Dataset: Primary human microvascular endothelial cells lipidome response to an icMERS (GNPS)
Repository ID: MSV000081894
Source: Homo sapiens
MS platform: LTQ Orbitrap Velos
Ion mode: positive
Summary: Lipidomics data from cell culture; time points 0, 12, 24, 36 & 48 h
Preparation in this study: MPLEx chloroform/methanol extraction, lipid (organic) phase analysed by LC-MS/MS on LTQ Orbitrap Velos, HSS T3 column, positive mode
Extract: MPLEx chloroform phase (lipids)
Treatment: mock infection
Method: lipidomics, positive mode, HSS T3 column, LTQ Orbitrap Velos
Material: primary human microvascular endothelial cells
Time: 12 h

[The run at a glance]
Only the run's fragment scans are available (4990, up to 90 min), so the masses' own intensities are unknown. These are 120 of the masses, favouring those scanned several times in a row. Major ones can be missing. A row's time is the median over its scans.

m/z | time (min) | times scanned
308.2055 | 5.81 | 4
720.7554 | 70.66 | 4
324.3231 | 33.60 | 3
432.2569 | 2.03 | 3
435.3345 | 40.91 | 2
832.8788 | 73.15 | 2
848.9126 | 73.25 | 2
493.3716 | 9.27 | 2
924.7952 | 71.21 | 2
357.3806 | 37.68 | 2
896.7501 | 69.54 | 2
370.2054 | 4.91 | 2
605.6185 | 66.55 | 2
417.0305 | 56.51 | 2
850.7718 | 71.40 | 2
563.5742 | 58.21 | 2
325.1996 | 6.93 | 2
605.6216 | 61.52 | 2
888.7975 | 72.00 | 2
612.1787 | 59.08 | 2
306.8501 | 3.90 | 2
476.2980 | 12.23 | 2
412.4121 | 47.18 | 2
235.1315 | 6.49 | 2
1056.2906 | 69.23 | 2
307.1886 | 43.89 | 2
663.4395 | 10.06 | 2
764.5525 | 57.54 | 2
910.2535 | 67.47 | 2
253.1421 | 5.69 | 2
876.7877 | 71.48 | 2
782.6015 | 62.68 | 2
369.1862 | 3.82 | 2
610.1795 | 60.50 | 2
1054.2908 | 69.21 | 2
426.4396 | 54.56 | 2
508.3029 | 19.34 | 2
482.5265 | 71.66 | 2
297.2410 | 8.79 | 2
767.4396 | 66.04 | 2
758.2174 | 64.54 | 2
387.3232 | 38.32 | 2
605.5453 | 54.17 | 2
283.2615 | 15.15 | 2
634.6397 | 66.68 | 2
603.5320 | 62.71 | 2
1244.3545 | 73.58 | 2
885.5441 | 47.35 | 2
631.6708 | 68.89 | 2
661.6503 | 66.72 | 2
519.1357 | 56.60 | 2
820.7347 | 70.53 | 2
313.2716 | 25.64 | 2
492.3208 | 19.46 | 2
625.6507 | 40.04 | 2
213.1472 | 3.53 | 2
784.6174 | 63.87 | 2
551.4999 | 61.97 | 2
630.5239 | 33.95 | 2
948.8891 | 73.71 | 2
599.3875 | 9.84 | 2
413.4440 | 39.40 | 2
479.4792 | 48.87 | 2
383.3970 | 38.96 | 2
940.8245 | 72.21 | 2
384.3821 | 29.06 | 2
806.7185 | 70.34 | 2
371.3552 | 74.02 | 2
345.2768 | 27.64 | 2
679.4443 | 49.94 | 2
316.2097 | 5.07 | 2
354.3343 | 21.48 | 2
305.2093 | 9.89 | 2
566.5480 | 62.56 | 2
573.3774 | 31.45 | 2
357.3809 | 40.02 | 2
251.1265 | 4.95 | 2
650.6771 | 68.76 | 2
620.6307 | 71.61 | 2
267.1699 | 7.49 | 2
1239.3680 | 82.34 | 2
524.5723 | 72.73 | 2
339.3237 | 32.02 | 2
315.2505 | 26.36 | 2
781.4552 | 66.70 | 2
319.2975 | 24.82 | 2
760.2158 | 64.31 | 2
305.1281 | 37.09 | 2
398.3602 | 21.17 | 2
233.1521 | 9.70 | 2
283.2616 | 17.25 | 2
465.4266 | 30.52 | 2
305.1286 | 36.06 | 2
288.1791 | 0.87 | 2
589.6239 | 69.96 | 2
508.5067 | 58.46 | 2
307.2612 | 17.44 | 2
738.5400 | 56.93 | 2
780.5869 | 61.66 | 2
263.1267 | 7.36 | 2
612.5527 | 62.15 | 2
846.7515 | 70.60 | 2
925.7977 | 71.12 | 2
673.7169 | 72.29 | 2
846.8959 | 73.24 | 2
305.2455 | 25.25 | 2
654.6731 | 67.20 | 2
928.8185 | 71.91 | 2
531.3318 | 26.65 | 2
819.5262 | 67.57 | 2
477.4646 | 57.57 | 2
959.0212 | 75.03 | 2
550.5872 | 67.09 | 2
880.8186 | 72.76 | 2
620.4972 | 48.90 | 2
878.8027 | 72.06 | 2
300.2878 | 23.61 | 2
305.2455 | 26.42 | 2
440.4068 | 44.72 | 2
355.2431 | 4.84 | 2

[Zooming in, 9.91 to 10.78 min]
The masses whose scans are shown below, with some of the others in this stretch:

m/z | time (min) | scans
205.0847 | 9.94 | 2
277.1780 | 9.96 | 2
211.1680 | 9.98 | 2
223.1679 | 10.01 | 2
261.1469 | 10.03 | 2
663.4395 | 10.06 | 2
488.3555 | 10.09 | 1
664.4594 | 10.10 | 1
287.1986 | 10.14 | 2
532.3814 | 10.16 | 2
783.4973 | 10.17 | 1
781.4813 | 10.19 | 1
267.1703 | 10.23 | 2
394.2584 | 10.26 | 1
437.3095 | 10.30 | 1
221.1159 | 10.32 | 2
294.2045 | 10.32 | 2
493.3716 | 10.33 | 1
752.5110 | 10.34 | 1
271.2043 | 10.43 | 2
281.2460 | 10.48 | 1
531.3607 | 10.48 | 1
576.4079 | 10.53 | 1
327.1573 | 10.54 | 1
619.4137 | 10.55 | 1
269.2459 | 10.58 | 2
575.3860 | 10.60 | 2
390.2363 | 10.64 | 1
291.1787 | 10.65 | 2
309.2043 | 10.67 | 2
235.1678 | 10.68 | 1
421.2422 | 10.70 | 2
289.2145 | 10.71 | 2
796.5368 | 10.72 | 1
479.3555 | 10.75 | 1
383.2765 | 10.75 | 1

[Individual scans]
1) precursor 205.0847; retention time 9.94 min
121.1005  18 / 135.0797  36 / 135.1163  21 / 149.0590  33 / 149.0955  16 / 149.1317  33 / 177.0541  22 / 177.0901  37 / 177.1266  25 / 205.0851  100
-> Best ion formula, uncertain: C12H13O3+.

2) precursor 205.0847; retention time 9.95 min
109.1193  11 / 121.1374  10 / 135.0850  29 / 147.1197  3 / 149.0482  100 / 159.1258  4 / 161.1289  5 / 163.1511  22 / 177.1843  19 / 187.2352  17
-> The ion is C12H13O3+. This scan alone may not settle the call. Some main peaks are unassigned, so the spectrum may be mixed.

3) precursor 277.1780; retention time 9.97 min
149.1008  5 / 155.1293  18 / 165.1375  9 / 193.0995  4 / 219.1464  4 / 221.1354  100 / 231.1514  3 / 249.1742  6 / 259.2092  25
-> Best ion formula, uncertain: C17H25O3+. This scan alone may not settle the call. Some main peaks are unassigned, so the spectrum may be mixed.

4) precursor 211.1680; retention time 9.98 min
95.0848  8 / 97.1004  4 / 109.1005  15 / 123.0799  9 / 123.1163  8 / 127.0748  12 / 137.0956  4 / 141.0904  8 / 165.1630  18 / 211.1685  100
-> Likely formula C13H22O2 ([M+H]+, ion C13H23O2+).
Ranked candidates for C13H22O2 [M+H]+:
  17% 2-heptyl-3,4-dimethyl-2H-furan-5-one, CCCCCCCC1OC(=O)C(C)=C1C
  4% 5-methyl-3-(5-methylheptyl)furan-2(5H)-one, CCC(C)CCCCC1=CC(C)OC1=O
  3% 3-nonylideneoxolan-2-one, CCCCCCCCC=C1CCOC1=O
  76% other

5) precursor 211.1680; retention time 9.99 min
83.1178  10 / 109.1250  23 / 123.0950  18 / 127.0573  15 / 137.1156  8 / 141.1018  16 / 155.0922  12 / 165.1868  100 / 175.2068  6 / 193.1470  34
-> The ion is C13H23O2+. This scan alone may not settle the call. Some main peaks are unassigned, so the spectrum may be mixed.

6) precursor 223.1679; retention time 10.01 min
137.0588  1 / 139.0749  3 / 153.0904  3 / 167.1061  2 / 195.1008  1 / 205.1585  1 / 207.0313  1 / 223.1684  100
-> The ion is C14H23O2+.

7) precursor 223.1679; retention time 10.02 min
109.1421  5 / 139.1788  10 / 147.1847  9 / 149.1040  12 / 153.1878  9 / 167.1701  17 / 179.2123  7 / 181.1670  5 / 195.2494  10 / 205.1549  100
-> The ion is C14H23O2+. This scan alone may not settle the call.

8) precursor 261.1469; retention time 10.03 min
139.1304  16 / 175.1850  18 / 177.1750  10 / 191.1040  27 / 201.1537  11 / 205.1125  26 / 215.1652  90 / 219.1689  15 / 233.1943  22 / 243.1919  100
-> The ion is C16H21O3+. This scan alone may not settle the call. Some main peaks are unassigned, so the spectrum may be mixed.

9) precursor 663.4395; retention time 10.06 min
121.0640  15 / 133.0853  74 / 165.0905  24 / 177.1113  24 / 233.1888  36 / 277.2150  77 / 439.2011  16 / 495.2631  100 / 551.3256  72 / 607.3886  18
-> By mass alone: 165.0905 C10H13O2+, 133.0853 C6H13O3+, 121.0640 C8H9O+.

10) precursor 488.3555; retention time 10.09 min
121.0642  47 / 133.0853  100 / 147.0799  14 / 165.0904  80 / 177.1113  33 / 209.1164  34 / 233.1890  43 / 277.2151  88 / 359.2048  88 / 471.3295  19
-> [M+NH4]+ of C26H46O7, probably CC(C)(C)CC(C)(C)c1ccc(OCCOCCOCCOCCOCCOCCO)cc1. Likely class: Benzene and substituted derivatives.
Ranked candidates for C26H46O7 [M+NH4]+:
  73% CC(C)(C)CC(C)(C)c1ccc(OCCOCCOCCOCCOCCOCCO)cc1
  27% other

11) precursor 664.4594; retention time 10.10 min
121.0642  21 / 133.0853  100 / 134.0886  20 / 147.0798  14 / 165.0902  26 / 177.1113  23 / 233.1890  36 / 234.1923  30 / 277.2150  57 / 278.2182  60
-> Tentatively Oxtoxynol-10, CC(C)(C)CC(C)(C)c1ccc(OCCOCCOCCOCCOCCOCCOCCOCCOCCOCCO)cc1 or a related isomer (C34H62O11, [M+NH4]+). Likely class: Benzene and substituted derivatives.
Ranked candidates for C34H62O11 [M+NH4]+:
  36% Oxtoxynol-10, CC(C)(C)CC(C)(C)c1ccc(OCCOCCOCCOCCOCCOCCOCCOCCOCCOCCO)cc1
  8% CCCCCCCCc1ccc(OCCOCCOCCOCCOCCOCCOCCOCCOCCOCCO)cc1
  5% CCCCCC(C)(C)c1ccc(OCCOCCOCCOCCOCCOCCOCCOCCOCCOCCO)cc1
  51% other

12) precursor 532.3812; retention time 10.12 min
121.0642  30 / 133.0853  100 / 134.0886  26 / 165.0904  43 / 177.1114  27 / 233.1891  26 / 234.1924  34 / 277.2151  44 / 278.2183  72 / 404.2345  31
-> Tentatively CC(C)(C)CC(C)(C)c1ccc(OCCOCCOCCOCCOCCOCCOCCO)cc1 or a related isomer (C28H50O8, [M+NH4]+). Likely class: Benzene and substituted derivatives.
Ranked candidates for C28H50O8 [M+NH4]+:
  42% CC(C)(C)CC(C)(C)c1ccc(OCCOCCOCCOCCOCCOCCOCCO)cc1
  3% CCCCCC(C)(C)c1ccc(OCCOCCOCCOCCOCCOCCOCCO)cc1
  55% other

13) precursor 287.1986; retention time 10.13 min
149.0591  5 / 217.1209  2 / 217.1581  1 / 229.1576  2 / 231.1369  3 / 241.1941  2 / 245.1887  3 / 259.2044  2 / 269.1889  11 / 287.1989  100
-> The ion is C19H27O2+.

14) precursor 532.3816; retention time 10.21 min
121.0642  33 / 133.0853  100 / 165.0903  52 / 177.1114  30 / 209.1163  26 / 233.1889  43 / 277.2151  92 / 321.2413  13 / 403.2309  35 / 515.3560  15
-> [M+NH4]+ of C28H50O8, probably CC(C)(C)CC(C)(C)c1ccc(OCCOCCOCCOCCOCCOCCOCCO)cc1. Likely class: Benzene and substituted derivatives.
Ranked candidates for C28H50O8 [M+NH4]+:
  74% CC(C)(C)CC(C)(C)c1ccc(OCCOCCOCCOCCOCCOCCOCCO)cc1
  26% other

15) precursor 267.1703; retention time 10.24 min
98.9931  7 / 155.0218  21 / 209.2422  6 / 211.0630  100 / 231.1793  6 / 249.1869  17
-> The ion is C12H28O4P+. This scan alone may not settle the call. Some main peaks are unassigned, so the spectrum may be mixed.

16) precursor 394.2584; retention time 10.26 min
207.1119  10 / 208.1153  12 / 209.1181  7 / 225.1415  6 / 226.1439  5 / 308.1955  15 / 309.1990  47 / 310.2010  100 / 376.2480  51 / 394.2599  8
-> Best ion formula, uncertain: C19H40NO5S+. This scan alone may not settle the call. Some main peaks are unassigned, so the spectrum may be mixed.

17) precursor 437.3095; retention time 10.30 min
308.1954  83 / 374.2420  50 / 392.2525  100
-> Best ion formula, uncertain: C23H41N4O4+.

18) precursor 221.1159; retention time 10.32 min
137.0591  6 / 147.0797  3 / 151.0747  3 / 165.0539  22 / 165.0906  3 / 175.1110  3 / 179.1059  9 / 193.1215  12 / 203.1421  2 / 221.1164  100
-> The ion is C13H17O3+.

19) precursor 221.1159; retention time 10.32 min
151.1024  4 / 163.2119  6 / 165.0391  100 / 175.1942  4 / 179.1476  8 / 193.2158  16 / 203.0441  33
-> The ion is C13H17O3+. This scan alone may not settle the call. Some main peaks are unassigned, so the spectrum may be mixed.

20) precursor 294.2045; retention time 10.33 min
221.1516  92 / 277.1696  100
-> The ion is C17H28NO3+.

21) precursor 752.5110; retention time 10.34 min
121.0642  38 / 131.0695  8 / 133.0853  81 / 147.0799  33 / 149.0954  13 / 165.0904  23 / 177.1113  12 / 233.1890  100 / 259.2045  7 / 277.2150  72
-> Tentatively CC(C)(C)CC(C)(C)c1ccc(OCCOCCOCCOCCOCCOCCOCCOCCOCCOCCOCCOCCO)cc1 or a related isomer (C38H70O13, [M+NH4]+).
Ranked candidates for C38H70O13 [M+NH4]+:
  25% CC(C)(C)CC(C)(C)c1ccc(OCCOCCOCCOCCOCCOCCOCCOCCOCCOCCOCCOCCO)cc1
  17% CCCCCCCCc1ccc(OCCOCCOCCOCCOCCOCCOCCOCCOCCOCCOCCOCCO)cc1
  58% other

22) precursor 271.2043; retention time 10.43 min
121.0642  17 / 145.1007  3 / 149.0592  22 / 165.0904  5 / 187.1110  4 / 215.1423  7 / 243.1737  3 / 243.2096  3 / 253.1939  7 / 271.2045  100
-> The ion is C19H27O+.

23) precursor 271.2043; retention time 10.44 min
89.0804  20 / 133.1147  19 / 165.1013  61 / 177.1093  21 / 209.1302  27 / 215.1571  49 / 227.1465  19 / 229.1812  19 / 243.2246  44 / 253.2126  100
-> Not annotated.

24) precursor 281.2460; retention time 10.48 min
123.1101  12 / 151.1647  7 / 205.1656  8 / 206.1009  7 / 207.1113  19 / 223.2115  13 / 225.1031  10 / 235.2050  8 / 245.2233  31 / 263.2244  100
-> Best ion formula, uncertain: C18H33O2+. This scan alone may not settle the call. Some main peaks are unassigned, so the spectrum may be mixed.

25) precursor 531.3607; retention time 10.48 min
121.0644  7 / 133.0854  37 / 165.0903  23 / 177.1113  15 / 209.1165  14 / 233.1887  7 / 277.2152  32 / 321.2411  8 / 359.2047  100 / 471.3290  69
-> Best ion formula, uncertain: C27H51N2O8+.
Ranked candidates for C27H47NO8 [M+NH4]+:
  20% CC(C)(C)CC(C)(C)c1ccc(OCCOCCOCCOCCOCCOCCOC(N)=O)cc1 (in silico)
  80% other

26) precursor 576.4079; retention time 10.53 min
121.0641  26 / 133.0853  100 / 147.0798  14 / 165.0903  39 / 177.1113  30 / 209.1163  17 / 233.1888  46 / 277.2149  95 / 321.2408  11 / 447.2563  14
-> [M+NH4]+ of C30H54O9; best candidate, uncertain: Anapoe-X-114, CC(C)(C)CC(C)(C)c1ccc(OCCOCCOCCOCCOCCOCCOCCOCCO)cc1. Likely class: Benzene and substituted derivatives.
Ranked candidates for C30H54O9 [M+NH4]+:
  61% Anapoe-X-114, CC(C)(C)CC(C)(C)c1ccc(OCCOCCOCCOCCOCCOCCOCCOCCO)cc1
  39% other

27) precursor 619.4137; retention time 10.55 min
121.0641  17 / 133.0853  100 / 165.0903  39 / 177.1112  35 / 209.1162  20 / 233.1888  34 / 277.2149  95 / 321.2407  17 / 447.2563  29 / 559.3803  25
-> Formula candidates: C31H59N2O10+, score 0.16. By mass alone: 133.0853 C6H13O3+, 121.0641 C8H9O+.

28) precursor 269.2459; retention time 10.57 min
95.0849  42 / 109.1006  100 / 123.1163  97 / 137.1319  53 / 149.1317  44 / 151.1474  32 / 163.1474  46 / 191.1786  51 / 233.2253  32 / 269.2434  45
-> Likely formula C17H32O2 ([M+H]+, ion C17H33O2+).

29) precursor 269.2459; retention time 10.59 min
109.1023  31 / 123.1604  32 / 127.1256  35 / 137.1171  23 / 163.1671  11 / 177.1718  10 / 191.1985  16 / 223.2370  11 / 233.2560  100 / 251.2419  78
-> Best ion formula, uncertain: C17H33O2+. Some main peaks are unassigned, so the spectrum may be mixed.

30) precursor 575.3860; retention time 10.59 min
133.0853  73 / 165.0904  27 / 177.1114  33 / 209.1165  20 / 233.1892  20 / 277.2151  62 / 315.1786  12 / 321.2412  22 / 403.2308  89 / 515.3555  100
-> By mass alone: 133.0853 C6H13O3+.

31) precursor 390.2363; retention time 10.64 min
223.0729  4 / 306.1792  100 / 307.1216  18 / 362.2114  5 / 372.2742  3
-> Formula candidates: C21H32N3O4+, score 0.14.

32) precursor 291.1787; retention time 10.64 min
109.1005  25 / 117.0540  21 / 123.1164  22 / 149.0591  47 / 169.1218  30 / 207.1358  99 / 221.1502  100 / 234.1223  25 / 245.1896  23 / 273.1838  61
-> By mass alone: 169.1218 C10H17O2+, 123.1164 C9H15+, 117.0540 C5H9O3+, 109.1005 C8H13+.

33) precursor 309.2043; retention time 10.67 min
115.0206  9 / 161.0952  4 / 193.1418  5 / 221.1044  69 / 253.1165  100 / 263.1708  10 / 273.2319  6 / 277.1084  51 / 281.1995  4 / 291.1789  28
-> The ion is C18H29O4+. This scan alone may not settle the call. Some main peaks are unassigned, so the spectrum may be mixed.

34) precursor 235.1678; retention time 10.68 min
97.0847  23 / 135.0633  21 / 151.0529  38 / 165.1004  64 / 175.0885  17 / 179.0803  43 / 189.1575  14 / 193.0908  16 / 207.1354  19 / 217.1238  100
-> The ion is C15H23O2+. This scan alone may not settle the call. Some main peaks are unassigned, so the spectrum may be mixed.

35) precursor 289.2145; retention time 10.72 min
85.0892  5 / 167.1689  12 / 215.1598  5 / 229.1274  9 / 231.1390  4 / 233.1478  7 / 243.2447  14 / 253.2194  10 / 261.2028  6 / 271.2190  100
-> The ion is C19H29O2+. This scan alone may not settle the call. Some main peaks are unassigned, so the spectrum may be mixed.

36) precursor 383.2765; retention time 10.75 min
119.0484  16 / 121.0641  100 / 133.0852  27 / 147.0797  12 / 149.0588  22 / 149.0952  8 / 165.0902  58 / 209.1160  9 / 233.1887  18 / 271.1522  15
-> [M+H]+ of C22H38O5, probably Triton X-45(n=4), CC(C)(C)CC(C)(C)c1ccc(OCCOCCOCCOCCO)cc1. Likely class: Benzene and substituted derivatives.
Ranked candidates for C22H38O5 [M+H]+:
  74% Triton X-45(n=4), CC(C)(C)CC(C)(C)c1ccc(OCCOCCOCCOCCO)cc1
  26% other

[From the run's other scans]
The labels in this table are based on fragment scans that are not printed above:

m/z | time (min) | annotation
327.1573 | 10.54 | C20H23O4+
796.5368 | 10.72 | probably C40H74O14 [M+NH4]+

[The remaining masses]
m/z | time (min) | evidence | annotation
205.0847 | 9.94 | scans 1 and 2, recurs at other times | tentatively C12H13O3+ (perhaps background, or a peak's tail)
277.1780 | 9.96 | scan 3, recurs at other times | tentatively C17H25O3+ (the spectrum may be mixed) (perhaps background, or a peak's tail)
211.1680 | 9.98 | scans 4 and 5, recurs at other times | probably C13H22O2 [M+H]+ (perhaps background, or a peak's tail)
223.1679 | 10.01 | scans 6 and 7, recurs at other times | C14H23O2+ (perhaps background, or a peak's tail)
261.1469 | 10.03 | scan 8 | probably C16H21O3+ (the spectrum may be mixed)
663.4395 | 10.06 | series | probably an ethoxylated polymer, in a series with steps of C2H4O
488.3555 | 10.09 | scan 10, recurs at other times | likely CC(C)(C)CC(C)(C)c1ccc(OCCOCCOCCOCCOCCOCCO)cc1, C26H46O7 [M+NH4]+, usually a lab contaminant (perhaps background, or a peak's tail)
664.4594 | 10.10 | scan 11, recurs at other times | tentatively Oxtoxynol-10 or an isomer, C34H62O11 [M+NH4]+, usually a lab contaminant (perhaps background, or a peak's tail)
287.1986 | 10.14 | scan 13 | C19H27O2+
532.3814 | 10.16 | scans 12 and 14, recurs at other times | likely CC(C)(C)CC(C)(C)c1ccc(OCCOCCOCCOCCOCCOCCOCCO)cc1, C28H50O8 [M+NH4]+, usually a lab contaminant (perhaps background, or a peak's tail)
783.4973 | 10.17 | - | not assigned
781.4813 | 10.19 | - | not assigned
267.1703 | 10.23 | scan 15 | probably C12H28O4P+ (the spectrum may be mixed)
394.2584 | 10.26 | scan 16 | tentatively C19H40NO5S+ (the spectrum may be mixed)
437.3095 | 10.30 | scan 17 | tentatively C23H41N4O4+
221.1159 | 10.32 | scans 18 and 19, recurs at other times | C13H17O3+ (perhaps background, or a peak's tail)
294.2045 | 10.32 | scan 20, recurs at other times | probably C17H28NO3+ (perhaps background, or a peak's tail)
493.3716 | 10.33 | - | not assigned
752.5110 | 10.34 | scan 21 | tentatively CC(C)(C)CC(C)(C)c1ccc(OCCOCCOCCOCCOCCOCCOCCOCCOCCOCCOCCOCCO)cc1 or an isomer, C38H70O13 [M+NH4]+, usually a lab contaminant
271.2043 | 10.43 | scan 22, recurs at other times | C19H27O+ (perhaps background, or a peak's tail)
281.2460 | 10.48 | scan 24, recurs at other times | tentatively C18H33O2+ (the spectrum may be mixed) (perhaps background, or a peak's tail)
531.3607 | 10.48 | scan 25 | tentatively C27H51N2O8+
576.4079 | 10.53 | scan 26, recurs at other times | tentatively Anapoe-X-114, C30H54O9 [M+NH4]+, usually a lab contaminant (perhaps background, or a peak's tail)
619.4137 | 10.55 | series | probably an ethoxylated polymer, in a series with steps of C2H4O
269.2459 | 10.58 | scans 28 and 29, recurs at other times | probably C17H32O2 [M+H]+ (perhaps background, or a peak's tail)
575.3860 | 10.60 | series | probably an ethoxylated polymer, in a series with steps of C2H4O
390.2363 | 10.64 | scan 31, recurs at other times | not assigned (perhaps background, or a peak's tail)
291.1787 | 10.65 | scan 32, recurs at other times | not assigned (perhaps background, or a peak's tail)
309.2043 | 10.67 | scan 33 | probably C18H29O4+ (the spectrum may be mixed)
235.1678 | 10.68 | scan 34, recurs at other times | probably C15H23O2+ (the spectrum may be mixed) (perhaps background, or a peak's tail)
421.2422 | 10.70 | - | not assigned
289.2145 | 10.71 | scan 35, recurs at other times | probably C19H29O2+ (the spectrum may be mixed) (perhaps background, or a peak's tail)
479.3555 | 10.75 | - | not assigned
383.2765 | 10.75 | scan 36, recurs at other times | likely Triton X-45(n=4), C22H38O5 [M+H]+, usually a lab contaminant (perhaps background, or a peak's tail)